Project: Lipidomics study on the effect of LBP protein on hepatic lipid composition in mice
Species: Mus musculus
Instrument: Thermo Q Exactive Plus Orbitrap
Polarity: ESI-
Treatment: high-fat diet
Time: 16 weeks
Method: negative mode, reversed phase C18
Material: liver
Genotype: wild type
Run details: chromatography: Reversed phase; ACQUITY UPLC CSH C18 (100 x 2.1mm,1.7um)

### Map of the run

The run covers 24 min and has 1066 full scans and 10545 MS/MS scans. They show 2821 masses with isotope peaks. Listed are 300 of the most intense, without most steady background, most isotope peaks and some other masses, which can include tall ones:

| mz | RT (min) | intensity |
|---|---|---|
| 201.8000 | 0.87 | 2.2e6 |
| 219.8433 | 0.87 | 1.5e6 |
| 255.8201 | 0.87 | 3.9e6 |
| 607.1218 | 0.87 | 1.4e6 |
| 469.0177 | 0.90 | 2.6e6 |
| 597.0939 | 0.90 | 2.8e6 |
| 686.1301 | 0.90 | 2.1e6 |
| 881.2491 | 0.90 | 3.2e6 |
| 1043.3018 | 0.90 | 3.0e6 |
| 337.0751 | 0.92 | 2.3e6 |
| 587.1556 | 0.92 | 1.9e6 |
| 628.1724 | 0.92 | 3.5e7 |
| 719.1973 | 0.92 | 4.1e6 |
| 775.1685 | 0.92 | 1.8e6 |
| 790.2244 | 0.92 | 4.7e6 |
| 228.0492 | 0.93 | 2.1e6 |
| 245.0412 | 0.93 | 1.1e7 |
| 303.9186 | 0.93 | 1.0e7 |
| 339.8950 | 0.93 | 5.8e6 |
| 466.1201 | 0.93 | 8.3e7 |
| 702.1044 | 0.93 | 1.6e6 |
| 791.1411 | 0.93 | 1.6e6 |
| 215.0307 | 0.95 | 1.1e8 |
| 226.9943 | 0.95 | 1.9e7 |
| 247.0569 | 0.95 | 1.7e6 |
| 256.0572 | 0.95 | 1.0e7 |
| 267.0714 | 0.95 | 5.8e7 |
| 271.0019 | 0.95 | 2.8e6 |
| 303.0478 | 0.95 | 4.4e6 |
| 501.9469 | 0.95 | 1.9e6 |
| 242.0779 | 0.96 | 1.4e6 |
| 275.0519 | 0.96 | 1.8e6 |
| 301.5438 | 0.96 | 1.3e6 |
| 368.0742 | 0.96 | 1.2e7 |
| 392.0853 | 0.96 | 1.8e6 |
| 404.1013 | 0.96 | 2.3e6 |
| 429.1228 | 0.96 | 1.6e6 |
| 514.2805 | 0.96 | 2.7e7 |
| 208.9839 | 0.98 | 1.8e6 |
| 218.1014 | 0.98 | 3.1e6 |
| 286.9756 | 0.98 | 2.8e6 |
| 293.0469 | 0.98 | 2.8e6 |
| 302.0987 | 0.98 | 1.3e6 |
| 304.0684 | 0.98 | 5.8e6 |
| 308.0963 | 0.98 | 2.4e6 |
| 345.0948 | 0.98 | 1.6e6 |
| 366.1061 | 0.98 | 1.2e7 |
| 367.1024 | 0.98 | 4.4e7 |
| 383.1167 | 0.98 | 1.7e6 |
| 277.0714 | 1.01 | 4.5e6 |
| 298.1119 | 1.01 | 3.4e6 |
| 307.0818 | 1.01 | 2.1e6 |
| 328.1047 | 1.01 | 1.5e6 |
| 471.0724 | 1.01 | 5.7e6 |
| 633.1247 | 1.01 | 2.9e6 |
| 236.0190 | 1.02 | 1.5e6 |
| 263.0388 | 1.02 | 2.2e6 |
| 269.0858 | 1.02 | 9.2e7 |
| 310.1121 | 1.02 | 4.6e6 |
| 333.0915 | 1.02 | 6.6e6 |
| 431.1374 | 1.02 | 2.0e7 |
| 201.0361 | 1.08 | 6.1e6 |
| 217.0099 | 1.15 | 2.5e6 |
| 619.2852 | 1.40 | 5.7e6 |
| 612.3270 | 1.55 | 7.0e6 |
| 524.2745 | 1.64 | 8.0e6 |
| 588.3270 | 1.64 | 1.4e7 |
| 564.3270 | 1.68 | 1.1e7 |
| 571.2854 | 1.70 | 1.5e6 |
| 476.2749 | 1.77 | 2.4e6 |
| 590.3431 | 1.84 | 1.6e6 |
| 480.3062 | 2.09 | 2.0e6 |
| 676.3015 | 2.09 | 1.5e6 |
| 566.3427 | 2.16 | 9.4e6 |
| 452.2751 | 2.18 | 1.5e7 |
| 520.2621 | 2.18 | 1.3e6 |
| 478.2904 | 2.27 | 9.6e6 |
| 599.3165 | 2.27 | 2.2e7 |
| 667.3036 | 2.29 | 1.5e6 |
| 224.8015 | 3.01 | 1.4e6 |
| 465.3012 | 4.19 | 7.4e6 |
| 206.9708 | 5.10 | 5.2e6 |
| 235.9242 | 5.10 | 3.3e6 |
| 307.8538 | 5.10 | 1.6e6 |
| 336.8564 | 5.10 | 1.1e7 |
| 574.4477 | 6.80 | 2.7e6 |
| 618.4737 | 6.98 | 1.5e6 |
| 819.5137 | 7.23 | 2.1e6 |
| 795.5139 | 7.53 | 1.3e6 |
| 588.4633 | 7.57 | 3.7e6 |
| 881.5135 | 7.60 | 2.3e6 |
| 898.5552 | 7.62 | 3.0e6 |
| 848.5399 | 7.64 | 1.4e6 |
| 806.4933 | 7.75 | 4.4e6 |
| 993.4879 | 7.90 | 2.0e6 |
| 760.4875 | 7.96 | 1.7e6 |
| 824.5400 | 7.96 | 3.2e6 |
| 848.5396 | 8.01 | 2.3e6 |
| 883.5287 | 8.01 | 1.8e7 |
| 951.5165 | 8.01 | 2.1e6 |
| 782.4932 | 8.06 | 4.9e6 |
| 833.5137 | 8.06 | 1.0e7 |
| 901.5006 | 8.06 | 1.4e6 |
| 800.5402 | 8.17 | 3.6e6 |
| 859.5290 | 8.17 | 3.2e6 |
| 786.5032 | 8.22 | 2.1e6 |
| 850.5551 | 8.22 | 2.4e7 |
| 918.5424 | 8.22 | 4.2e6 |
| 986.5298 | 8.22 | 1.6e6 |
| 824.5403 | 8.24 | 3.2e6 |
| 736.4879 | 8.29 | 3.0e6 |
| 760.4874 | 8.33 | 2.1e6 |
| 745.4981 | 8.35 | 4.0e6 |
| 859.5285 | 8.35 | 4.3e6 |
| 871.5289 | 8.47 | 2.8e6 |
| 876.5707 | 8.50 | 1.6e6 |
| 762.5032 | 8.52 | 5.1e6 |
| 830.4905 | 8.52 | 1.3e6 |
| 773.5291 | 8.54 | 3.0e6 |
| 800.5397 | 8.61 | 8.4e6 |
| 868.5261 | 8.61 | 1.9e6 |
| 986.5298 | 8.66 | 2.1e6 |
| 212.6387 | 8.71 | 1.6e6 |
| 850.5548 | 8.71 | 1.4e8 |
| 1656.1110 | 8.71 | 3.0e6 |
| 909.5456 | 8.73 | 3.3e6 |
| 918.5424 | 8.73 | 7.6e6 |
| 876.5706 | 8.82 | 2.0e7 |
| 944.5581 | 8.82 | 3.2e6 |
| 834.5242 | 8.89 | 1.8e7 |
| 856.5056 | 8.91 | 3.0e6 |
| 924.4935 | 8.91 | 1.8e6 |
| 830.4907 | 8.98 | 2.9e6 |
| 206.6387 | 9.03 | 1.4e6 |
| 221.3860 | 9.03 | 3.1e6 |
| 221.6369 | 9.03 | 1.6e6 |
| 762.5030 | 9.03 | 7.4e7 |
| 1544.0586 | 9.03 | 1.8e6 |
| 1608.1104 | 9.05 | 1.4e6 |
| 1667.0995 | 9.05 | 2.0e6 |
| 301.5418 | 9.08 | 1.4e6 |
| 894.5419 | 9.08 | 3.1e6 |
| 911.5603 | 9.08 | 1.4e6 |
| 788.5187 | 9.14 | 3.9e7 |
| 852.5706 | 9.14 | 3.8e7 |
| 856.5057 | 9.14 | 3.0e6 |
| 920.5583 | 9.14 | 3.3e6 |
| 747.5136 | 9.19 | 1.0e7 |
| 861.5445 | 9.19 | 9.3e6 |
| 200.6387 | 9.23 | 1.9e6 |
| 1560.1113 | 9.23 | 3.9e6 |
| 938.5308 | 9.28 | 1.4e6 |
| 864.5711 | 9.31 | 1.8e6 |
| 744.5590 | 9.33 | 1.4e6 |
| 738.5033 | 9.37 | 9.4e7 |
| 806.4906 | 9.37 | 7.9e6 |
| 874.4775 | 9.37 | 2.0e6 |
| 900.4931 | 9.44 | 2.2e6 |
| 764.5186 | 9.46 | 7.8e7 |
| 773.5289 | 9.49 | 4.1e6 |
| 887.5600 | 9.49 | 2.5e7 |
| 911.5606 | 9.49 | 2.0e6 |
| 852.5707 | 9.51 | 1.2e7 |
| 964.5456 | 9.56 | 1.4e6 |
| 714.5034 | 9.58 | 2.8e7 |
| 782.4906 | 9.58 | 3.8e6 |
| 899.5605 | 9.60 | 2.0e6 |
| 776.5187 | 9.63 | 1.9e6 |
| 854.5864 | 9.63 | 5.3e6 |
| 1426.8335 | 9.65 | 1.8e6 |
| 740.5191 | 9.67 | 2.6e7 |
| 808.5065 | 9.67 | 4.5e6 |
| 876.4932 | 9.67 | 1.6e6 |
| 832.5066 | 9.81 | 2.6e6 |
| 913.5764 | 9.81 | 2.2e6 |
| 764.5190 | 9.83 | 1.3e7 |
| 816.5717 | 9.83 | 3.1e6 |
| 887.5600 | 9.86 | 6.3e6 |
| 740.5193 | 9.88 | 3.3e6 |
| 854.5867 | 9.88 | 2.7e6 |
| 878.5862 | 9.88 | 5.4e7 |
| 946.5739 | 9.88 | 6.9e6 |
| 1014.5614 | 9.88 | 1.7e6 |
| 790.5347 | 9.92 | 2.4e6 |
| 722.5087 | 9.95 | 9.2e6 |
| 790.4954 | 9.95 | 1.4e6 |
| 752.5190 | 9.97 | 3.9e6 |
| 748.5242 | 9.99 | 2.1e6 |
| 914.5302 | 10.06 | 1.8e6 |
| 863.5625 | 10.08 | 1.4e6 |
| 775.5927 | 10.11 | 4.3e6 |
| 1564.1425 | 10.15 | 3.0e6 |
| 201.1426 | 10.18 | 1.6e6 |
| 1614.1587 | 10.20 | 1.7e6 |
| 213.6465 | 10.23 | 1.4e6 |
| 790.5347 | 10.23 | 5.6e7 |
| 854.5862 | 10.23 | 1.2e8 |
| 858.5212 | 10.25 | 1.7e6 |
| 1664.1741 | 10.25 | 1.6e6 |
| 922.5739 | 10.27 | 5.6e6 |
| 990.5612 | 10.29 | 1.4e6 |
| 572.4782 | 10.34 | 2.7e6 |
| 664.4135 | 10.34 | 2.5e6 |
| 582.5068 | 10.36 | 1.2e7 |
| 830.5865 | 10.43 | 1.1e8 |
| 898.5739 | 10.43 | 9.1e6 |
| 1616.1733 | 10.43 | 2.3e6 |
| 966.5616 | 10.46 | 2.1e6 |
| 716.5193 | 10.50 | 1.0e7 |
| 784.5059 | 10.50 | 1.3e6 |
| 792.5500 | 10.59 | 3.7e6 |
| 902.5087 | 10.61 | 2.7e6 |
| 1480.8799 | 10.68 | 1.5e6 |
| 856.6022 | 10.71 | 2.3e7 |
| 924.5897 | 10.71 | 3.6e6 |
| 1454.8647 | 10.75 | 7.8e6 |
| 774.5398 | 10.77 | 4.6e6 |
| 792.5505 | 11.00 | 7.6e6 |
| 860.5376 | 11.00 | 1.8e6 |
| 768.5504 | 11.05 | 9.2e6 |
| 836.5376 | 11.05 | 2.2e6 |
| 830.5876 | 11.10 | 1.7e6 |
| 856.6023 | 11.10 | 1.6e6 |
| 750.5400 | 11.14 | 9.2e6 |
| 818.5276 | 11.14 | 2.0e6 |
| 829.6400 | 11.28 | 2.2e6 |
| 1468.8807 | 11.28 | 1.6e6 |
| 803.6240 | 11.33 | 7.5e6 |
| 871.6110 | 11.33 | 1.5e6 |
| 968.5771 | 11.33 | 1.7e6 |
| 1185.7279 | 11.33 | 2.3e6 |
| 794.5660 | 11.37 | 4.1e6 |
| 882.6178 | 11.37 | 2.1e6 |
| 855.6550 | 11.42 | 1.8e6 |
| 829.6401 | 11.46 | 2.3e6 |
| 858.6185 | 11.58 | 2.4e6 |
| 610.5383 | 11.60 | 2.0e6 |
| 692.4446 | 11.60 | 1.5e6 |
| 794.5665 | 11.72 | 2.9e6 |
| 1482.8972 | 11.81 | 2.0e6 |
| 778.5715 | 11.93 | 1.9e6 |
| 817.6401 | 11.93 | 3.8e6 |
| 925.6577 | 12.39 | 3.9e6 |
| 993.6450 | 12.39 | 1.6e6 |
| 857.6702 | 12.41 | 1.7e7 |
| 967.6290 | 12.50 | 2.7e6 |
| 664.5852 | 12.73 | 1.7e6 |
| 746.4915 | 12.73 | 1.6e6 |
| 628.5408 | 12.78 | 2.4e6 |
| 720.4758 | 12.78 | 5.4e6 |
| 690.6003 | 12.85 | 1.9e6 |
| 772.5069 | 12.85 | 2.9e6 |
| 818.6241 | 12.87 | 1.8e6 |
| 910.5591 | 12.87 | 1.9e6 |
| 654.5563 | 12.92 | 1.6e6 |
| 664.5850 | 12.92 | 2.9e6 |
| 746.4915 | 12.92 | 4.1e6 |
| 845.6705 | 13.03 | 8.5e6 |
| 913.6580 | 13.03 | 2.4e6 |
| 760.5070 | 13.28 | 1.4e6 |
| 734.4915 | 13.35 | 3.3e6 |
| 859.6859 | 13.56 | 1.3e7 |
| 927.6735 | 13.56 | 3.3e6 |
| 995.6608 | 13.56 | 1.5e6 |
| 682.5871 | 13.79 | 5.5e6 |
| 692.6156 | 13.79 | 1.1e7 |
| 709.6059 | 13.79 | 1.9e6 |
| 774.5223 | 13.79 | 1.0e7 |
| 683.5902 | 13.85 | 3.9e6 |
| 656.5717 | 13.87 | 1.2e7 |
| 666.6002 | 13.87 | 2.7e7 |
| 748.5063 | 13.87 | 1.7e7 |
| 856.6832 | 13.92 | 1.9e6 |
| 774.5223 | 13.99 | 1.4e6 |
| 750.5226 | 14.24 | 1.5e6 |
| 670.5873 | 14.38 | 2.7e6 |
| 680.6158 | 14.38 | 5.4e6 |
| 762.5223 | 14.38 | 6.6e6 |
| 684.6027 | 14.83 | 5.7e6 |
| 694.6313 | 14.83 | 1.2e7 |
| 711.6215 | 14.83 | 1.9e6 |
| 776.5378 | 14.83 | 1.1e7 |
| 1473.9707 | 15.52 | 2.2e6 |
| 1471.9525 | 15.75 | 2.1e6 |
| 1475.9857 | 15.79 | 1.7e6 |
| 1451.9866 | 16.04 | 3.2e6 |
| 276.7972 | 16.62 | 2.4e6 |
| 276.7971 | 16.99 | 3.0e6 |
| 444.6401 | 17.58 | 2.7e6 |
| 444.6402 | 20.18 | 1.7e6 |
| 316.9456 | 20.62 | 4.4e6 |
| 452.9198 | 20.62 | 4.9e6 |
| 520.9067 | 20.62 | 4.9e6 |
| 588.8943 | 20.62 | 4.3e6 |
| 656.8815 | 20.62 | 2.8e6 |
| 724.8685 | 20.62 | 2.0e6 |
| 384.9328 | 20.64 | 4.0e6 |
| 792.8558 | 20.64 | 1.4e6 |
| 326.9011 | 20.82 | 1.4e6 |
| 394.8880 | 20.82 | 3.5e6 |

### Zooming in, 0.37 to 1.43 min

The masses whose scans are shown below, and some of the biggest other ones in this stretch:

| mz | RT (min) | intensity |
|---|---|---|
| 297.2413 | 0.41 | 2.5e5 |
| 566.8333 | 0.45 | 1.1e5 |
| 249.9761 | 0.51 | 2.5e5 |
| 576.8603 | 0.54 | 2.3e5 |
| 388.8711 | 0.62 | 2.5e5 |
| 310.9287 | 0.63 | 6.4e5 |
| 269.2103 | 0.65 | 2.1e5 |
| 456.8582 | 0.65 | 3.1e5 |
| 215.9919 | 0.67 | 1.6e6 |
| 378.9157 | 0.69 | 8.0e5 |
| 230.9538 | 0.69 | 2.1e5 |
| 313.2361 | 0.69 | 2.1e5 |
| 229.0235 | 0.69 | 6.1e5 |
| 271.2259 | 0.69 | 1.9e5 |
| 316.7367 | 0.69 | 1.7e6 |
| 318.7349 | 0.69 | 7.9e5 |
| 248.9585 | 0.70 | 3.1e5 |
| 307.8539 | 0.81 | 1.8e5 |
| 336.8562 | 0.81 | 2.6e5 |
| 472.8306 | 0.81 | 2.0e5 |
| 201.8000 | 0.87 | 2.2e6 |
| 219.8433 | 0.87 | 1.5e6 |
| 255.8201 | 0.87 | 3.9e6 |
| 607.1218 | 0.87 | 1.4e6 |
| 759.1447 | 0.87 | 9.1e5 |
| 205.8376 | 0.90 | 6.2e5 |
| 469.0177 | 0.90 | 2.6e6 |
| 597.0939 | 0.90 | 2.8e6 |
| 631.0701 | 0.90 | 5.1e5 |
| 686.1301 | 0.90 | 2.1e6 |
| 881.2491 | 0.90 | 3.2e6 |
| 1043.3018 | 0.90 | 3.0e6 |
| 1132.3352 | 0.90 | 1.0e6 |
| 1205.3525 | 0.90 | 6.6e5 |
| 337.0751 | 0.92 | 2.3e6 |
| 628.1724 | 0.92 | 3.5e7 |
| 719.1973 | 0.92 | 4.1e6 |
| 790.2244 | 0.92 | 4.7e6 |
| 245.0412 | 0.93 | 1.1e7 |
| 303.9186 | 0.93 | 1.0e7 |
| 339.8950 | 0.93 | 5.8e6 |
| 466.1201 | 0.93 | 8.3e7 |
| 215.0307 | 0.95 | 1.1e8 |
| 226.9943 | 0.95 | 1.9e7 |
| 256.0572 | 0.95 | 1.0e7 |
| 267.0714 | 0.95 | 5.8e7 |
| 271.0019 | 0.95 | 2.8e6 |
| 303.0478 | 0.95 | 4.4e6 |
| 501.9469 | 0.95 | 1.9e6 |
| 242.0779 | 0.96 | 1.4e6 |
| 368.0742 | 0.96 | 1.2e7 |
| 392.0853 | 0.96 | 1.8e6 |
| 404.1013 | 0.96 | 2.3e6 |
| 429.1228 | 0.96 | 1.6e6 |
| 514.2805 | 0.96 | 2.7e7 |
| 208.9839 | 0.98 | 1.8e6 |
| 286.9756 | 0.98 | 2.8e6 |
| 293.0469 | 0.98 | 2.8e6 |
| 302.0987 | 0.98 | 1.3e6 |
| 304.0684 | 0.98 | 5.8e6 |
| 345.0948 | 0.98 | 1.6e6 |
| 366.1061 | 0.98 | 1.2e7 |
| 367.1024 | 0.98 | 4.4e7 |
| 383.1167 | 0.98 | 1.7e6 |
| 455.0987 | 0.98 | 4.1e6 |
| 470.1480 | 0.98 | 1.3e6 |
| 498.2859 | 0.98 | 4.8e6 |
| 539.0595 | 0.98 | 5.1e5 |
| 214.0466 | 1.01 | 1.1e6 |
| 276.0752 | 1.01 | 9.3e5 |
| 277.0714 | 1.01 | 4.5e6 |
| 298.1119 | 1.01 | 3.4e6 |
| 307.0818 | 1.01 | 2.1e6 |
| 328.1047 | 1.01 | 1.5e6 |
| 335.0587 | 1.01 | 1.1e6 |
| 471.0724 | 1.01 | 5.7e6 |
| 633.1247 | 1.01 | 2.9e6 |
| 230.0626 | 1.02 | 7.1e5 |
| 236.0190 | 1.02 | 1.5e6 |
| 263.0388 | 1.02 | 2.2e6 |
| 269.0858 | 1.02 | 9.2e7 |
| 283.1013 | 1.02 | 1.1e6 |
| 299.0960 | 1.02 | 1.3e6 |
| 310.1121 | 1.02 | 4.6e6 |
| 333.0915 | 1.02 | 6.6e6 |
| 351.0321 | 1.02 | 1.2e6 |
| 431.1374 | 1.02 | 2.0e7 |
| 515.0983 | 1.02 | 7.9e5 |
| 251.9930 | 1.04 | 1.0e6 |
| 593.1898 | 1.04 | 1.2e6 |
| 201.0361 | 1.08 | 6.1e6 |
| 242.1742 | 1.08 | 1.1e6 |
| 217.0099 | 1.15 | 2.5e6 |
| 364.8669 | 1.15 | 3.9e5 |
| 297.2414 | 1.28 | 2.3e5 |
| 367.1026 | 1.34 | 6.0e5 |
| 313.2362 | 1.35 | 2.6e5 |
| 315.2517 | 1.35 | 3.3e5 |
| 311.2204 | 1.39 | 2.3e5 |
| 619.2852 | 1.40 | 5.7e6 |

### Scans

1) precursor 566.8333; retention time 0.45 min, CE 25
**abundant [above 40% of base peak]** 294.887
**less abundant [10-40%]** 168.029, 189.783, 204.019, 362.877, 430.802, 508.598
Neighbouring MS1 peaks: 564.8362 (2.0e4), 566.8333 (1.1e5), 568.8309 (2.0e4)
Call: Likely inorganic or metal-containing ion. Estimated probability 0.65.

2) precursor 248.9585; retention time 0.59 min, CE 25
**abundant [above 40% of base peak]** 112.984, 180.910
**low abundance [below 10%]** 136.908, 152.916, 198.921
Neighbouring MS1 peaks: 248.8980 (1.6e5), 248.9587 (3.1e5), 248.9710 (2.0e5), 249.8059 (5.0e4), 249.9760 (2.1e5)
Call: Likely inorganic or metal-containing ion. Estimated probability 0.80. The spectrum may be mixed.

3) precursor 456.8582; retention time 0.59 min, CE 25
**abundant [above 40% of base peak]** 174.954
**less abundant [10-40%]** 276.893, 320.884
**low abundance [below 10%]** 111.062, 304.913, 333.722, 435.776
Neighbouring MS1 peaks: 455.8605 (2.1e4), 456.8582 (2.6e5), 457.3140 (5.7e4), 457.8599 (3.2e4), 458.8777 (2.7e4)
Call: Likely inorganic or metal-containing ion. Estimated probability 0.80.

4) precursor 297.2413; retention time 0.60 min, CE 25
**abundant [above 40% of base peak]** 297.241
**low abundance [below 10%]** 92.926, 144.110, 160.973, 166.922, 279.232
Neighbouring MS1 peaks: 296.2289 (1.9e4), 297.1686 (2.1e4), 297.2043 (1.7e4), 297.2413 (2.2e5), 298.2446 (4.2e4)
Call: Ion formula probably C18H33O3-.

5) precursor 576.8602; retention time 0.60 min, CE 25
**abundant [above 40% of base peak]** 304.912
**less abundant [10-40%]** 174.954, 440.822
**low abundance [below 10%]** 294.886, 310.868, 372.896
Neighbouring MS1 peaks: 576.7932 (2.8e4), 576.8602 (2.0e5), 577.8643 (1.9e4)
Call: Likely inorganic or metal-containing ion. Estimated probability 0.80.

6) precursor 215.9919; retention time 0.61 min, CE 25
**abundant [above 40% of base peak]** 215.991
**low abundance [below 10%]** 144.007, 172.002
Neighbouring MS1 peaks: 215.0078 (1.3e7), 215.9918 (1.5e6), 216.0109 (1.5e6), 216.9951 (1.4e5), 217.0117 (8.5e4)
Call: Likely inorganic or metal-containing ion. A better scan would help confirm this. Estimated probability 0.78. The spectrum may be mixed.

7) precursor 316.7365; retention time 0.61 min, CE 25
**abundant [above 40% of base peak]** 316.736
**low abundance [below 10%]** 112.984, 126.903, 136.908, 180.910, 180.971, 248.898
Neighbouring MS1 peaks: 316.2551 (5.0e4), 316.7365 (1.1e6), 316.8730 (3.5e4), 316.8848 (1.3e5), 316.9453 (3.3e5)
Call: Likely inorganic or metal-containing ion. Estimated probability 0.80.

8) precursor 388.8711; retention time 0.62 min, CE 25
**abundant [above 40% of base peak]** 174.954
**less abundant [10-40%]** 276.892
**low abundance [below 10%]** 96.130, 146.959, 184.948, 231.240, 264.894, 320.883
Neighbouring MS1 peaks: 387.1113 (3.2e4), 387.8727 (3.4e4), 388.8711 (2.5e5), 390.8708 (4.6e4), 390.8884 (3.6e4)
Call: Likely inorganic or metal-containing ion. Estimated probability 0.80.

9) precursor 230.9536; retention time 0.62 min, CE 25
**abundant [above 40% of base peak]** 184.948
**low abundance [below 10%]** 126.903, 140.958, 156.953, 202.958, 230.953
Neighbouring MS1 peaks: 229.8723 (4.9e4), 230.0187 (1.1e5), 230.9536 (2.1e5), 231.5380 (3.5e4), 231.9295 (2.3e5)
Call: Likely inorganic or metal-containing ion. Estimated probability 0.80.

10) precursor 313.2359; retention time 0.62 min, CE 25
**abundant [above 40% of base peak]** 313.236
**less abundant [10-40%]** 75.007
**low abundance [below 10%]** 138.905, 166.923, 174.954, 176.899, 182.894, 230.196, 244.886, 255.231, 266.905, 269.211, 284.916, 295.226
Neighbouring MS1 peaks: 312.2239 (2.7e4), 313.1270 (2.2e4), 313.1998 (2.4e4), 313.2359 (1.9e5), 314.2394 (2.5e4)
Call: C18H33O4-; most likely C18H34O4 as [M-H]-. No structure assigned.

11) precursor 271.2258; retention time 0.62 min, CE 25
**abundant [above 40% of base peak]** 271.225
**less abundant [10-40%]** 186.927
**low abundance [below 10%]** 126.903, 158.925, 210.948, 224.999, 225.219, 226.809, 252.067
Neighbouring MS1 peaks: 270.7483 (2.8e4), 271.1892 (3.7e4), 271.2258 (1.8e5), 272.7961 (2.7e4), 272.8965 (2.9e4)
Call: Ion formula probably C16H31O3-.

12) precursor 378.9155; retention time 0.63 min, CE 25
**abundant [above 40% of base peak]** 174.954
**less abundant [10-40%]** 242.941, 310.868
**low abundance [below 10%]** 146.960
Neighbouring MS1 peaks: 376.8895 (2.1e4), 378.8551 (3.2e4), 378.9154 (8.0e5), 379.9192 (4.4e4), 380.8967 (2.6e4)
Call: Likely inorganic or metal-containing ion. Estimated probability 0.80.

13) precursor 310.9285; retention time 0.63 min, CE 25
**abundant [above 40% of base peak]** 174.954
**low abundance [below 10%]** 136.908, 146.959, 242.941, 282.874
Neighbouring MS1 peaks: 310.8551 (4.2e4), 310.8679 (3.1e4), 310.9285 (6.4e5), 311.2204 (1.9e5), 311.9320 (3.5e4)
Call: Likely inorganic or metal-containing ion. Estimated probability 0.80.

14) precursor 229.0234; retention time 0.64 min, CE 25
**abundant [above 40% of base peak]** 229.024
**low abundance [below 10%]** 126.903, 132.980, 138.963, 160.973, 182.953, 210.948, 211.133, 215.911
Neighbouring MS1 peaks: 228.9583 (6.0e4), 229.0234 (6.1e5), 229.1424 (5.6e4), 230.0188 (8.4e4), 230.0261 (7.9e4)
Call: Likely inorganic or metal-containing ion. Estimated probability 0.80.

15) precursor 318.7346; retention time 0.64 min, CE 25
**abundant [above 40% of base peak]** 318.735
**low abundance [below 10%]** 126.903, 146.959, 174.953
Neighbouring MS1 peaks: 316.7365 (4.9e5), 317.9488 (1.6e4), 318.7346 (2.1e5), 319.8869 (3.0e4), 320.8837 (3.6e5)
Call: Likely inorganic or metal-containing ion. A better scan would help confirm this. Estimated probability 0.78.

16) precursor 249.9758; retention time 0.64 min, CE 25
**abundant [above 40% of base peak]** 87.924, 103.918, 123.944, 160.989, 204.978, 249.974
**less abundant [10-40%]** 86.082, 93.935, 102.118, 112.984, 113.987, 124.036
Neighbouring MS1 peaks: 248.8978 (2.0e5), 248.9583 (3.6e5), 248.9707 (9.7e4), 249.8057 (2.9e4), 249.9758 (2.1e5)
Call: Likely inorganic or metal-containing ion. Estimated probability 0.80.

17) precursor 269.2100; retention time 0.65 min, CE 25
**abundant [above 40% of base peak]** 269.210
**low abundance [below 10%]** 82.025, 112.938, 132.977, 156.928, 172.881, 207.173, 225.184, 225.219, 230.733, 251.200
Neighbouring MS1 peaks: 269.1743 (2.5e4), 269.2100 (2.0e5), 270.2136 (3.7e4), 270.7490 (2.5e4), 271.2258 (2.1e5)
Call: Ion formula probably C16H29O3-. A better scan would help confirm this.

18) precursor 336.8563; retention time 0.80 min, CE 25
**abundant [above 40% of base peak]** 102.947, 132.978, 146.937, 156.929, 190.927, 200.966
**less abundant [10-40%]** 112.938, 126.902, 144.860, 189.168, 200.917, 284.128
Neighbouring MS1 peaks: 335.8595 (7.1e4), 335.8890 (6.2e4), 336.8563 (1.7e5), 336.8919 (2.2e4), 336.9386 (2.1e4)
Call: Likely inorganic or metal-containing ion. Estimated probability 0.80.

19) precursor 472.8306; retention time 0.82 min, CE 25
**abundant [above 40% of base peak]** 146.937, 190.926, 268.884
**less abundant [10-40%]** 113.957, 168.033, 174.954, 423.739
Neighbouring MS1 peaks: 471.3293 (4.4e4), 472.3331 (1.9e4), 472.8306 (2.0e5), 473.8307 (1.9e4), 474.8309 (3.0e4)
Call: Likely inorganic or metal-containing ion. Estimated probability 0.80.

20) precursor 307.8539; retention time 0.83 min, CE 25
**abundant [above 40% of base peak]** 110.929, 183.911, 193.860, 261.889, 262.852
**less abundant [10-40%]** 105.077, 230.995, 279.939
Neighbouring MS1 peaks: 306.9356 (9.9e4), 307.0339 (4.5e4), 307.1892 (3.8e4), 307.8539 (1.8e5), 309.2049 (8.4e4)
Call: Likely inorganic or metal-containing ion. Estimated probability 0.65.

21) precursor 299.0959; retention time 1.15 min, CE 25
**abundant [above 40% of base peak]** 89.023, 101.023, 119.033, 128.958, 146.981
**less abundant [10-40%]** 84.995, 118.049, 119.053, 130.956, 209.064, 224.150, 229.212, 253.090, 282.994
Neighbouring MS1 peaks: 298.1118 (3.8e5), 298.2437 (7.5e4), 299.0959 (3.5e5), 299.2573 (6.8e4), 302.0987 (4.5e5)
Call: Ion formula probably C10H19O10-. A better scan would help confirm this.

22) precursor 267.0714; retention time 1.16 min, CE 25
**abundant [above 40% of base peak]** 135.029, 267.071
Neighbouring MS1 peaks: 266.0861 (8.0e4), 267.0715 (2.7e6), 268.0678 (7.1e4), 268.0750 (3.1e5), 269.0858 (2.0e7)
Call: Ion formula probably C10H11N4O5-. Estimated probability 0.84.

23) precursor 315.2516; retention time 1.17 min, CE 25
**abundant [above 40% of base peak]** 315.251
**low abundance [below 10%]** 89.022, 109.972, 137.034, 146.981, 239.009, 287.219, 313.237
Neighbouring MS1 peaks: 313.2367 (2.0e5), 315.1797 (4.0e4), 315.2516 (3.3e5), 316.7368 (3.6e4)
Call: Ion formula probably C18H35O4-. A better scan would help confirm this.

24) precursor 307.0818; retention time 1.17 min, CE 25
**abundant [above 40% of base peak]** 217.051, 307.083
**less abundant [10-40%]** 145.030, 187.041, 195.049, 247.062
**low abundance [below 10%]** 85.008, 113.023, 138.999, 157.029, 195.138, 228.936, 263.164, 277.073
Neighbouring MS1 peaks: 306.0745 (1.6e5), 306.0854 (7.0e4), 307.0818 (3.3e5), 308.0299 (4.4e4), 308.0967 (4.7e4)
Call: Precursor loses C2H4O2 to 247.062, C6H10O5 to 145.030.

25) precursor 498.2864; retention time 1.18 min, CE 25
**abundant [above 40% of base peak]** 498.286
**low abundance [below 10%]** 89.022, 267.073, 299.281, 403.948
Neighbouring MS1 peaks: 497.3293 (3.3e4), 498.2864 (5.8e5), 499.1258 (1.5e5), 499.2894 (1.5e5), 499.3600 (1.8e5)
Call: Ion formula probably C26H44NO6S-.

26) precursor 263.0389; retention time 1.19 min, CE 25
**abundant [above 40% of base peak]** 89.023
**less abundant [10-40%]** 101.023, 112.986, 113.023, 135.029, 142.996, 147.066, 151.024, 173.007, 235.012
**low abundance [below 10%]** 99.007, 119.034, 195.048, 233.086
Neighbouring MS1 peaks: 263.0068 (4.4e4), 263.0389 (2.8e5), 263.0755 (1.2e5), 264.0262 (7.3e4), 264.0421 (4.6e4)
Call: Not annotated.

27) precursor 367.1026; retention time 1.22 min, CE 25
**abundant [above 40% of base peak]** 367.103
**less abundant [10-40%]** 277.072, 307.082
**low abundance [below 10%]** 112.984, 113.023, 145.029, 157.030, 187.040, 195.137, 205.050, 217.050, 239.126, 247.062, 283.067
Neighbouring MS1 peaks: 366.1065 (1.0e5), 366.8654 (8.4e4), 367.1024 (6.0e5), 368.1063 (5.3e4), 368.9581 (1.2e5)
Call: Precursor loses C2H4O2 to 307.082, C6H10O5 to 205.050, C6H12O6 to 187.040.

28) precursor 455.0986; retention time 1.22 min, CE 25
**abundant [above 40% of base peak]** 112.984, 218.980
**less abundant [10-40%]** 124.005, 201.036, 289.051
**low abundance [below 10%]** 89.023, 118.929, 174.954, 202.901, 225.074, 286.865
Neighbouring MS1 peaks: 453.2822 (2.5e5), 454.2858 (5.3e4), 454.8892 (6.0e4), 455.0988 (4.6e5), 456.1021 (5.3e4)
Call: Tentative formulas, best first: C22H20FN4O2S2- 0.27.

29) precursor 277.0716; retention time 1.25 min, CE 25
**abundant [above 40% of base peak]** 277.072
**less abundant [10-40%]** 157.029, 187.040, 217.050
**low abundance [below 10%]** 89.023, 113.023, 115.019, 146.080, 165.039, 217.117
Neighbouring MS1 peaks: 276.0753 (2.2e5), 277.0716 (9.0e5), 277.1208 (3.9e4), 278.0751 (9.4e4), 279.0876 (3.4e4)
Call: Precursor loses C2H4O2 to 217.050, C6H10O5 to 115.019.

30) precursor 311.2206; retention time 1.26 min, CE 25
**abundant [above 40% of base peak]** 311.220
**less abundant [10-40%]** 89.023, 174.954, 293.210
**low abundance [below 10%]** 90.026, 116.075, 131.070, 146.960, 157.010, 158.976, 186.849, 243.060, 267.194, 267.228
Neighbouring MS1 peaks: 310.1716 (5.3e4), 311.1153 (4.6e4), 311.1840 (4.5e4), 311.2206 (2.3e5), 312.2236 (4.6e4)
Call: Composition C18H31O4-; not identified further. A better scan would help confirm this.

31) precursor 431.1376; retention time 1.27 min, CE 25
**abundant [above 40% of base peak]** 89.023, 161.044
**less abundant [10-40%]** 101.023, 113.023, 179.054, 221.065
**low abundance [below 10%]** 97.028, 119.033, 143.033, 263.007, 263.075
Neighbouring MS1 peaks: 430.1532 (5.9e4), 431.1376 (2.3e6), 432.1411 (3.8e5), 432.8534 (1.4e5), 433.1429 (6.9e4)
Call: Ion formula probably C15H27O14-. Estimated probability 0.64.
Peaks: m/z 97.028 C5H5O2- | m/z 101.023 C4H5O3- | m/z 113.023 C5H5O3- | m/z 119.033 C4H7O4- | m/z 143.033 C6H7O4- | m/z 161.044 C6H9O5- | m/z 179.054 C6H11O6- | m/z 221.065 C8H13O7- | m/z 263.075 C10H15O8-

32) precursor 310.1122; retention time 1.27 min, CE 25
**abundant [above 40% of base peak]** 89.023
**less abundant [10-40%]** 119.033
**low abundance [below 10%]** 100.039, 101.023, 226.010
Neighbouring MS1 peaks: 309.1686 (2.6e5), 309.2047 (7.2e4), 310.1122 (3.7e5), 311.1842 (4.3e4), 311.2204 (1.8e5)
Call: Ion formula probably C11H20NO9-. Much of the strong signal is not assigned to this ion.

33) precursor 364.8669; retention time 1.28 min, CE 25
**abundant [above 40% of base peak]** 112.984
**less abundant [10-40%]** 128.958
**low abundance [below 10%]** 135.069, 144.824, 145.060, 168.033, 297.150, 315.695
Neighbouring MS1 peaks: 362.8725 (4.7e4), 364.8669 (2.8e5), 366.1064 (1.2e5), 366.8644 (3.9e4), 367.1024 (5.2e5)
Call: Likely inorganic or metal-containing ion. Estimated probability 0.80.

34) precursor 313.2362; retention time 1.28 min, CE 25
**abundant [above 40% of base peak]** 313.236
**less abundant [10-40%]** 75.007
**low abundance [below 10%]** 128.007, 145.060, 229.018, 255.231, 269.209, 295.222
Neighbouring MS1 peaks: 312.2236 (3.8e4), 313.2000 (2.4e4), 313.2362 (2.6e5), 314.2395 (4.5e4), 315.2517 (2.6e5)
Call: Composition C18H33O4-; not identified further. A better scan would help confirm this.

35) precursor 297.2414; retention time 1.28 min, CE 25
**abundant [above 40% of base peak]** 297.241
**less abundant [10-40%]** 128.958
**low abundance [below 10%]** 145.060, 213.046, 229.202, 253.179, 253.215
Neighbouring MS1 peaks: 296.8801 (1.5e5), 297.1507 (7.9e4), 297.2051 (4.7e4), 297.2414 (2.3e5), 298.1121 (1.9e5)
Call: Composition C18H33O3-; not identified further. A better scan would help confirm this. The spectrum may be mixed.

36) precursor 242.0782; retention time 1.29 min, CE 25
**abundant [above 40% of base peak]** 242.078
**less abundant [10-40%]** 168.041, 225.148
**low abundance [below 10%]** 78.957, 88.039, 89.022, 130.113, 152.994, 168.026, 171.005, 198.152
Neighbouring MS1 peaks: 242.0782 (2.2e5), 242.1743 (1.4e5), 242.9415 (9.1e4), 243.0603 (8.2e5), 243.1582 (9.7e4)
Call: Composition C7H17NO6P-; not identified further. A better scan would help confirm this. Estimated probability 0.98.
Peaks: m/z 152.994 C3H6O5P- (C4H11NO lost) | m/z 168.041 C4H11NO4P- (C3H6O2 lost) | m/z 171.005 C3H8O6P- (C4H9N lost) | m/z 242.078 precursor

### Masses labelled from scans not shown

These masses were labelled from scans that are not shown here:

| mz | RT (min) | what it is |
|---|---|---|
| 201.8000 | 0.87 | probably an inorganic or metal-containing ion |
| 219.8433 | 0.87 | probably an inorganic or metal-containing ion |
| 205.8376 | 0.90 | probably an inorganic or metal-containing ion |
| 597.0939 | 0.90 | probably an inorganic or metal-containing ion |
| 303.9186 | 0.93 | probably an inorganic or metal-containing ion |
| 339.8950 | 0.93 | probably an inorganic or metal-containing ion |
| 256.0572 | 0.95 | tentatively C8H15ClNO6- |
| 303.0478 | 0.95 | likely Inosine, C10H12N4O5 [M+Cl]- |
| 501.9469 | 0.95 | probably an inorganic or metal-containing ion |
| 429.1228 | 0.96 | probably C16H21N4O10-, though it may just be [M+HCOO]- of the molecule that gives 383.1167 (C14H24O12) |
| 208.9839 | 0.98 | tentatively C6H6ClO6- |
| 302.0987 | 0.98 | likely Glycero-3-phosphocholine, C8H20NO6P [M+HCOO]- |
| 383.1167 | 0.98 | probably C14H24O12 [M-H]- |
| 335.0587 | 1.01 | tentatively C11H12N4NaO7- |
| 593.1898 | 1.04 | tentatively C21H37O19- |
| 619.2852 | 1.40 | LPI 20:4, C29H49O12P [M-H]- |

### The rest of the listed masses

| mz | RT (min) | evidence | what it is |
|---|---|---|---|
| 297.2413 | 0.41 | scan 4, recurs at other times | tentatively C18H33O3- (perhaps background, or a peak's tail) |
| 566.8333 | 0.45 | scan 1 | probably an inorganic or metal-containing ion |
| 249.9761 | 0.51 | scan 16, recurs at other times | probably an inorganic or metal-containing ion (perhaps background, or a peak's tail) |
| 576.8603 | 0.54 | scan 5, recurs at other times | probably an inorganic or metal-containing ion (perhaps background, or a peak's tail) |
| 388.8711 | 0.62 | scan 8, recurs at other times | probably an inorganic or metal-containing ion (perhaps background, or a peak's tail) |
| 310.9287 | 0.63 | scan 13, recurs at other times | probably an inorganic or metal-containing ion (perhaps background, or a peak's tail) |
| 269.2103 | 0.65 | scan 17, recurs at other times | tentatively C16H29O3- (perhaps background, or a peak's tail) |
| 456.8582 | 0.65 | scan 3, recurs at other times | probably an inorganic or metal-containing ion (perhaps background, or a peak's tail) |
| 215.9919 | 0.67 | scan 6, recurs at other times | probably an inorganic or metal-containing ion (perhaps background, or a peak's tail) |
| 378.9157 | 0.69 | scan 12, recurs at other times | probably an inorganic or metal-containing ion (perhaps background, or a peak's tail) |
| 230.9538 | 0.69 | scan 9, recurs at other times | probably an inorganic or metal-containing ion (perhaps background, or a peak's tail) |
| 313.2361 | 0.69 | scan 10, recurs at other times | probably C18H34O4 [M-H]- (perhaps background, or a peak's tail) |
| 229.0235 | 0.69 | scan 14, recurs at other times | probably an inorganic or metal-containing ion (perhaps background, or a peak's tail) |
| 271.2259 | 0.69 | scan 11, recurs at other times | tentatively C16H31O3- (perhaps background, or a peak's tail) |
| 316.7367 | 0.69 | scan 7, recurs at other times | probably an inorganic or metal-containing ion (perhaps background, or a peak's tail) |
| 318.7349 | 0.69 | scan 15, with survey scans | probably an isotope peak of 316.7367 |
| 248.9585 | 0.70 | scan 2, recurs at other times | probably an inorganic or metal-containing ion (perhaps background, or a peak's tail) |
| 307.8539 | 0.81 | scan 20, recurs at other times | probably an inorganic or metal-containing ion (perhaps background, or a peak's tail) |
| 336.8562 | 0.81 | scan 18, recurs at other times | probably an inorganic or metal-containing ion (perhaps background, or a peak's tail) |
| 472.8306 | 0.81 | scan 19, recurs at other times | probably an inorganic or metal-containing ion (perhaps background, or a peak's tail) |
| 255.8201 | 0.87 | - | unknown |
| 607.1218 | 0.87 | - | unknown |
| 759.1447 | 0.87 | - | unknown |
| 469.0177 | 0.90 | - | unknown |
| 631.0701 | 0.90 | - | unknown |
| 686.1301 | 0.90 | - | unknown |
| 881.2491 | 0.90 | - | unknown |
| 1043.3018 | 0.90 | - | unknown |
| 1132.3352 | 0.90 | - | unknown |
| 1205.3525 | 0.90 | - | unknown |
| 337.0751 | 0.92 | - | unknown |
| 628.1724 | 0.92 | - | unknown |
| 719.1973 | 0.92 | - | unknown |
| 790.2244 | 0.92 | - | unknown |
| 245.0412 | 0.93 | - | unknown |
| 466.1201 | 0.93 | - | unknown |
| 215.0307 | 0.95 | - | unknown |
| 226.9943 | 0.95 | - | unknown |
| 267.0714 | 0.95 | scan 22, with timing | probably [M-H]- of the molecule that gives 303.0478 (likely Inosine) |
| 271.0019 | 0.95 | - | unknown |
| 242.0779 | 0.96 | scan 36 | probably C7H17NO6P- |
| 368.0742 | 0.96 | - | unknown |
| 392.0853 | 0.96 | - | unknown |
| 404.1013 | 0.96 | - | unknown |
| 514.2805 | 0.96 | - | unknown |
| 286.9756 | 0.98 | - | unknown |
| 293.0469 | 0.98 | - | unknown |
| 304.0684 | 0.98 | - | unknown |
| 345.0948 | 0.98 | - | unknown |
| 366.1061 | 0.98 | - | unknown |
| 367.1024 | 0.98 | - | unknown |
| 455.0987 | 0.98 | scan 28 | unknown |
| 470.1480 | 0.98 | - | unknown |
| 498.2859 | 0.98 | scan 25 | tentatively C26H44NO6S- |
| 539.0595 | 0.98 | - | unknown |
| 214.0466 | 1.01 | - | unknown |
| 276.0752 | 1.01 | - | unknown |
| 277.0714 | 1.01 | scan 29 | unknown |
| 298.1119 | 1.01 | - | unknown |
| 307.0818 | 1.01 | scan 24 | unknown |
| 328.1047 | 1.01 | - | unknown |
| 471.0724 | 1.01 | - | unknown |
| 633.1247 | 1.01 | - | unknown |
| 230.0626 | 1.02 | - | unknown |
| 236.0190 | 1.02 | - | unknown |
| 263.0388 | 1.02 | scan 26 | unknown |
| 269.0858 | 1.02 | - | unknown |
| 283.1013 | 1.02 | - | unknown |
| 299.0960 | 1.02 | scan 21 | tentatively C10H19O10- |
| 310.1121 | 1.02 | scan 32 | tentatively C11H20NO9- (the spectrum may be mixed) |
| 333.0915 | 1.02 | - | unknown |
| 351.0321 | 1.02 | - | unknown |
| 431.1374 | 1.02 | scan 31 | tentatively C15H27O14- |
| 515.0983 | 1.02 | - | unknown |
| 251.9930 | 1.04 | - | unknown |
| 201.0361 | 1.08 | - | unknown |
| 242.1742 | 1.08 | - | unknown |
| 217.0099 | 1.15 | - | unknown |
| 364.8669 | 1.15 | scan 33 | probably an inorganic or metal-containing ion |
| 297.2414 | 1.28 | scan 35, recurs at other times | probably C18H33O3- (the spectrum may be mixed) (perhaps background, or a peak's tail) |
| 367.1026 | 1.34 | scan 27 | unknown |
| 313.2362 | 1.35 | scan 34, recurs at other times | probably C18H33O4- (perhaps background, or a peak's tail) |
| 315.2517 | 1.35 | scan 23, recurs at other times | tentatively C18H35O4- (perhaps background, or a peak's tail) |
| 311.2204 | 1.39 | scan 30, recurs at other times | probably C18H31O4- (perhaps background, or a peak's tail) |

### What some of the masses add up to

- At 0.95 min, 2 masses probably come from one molecule, likely Inosine (C10H12N4O5): 303.0478 [M+Cl]- and 267.0714 [M-H]-.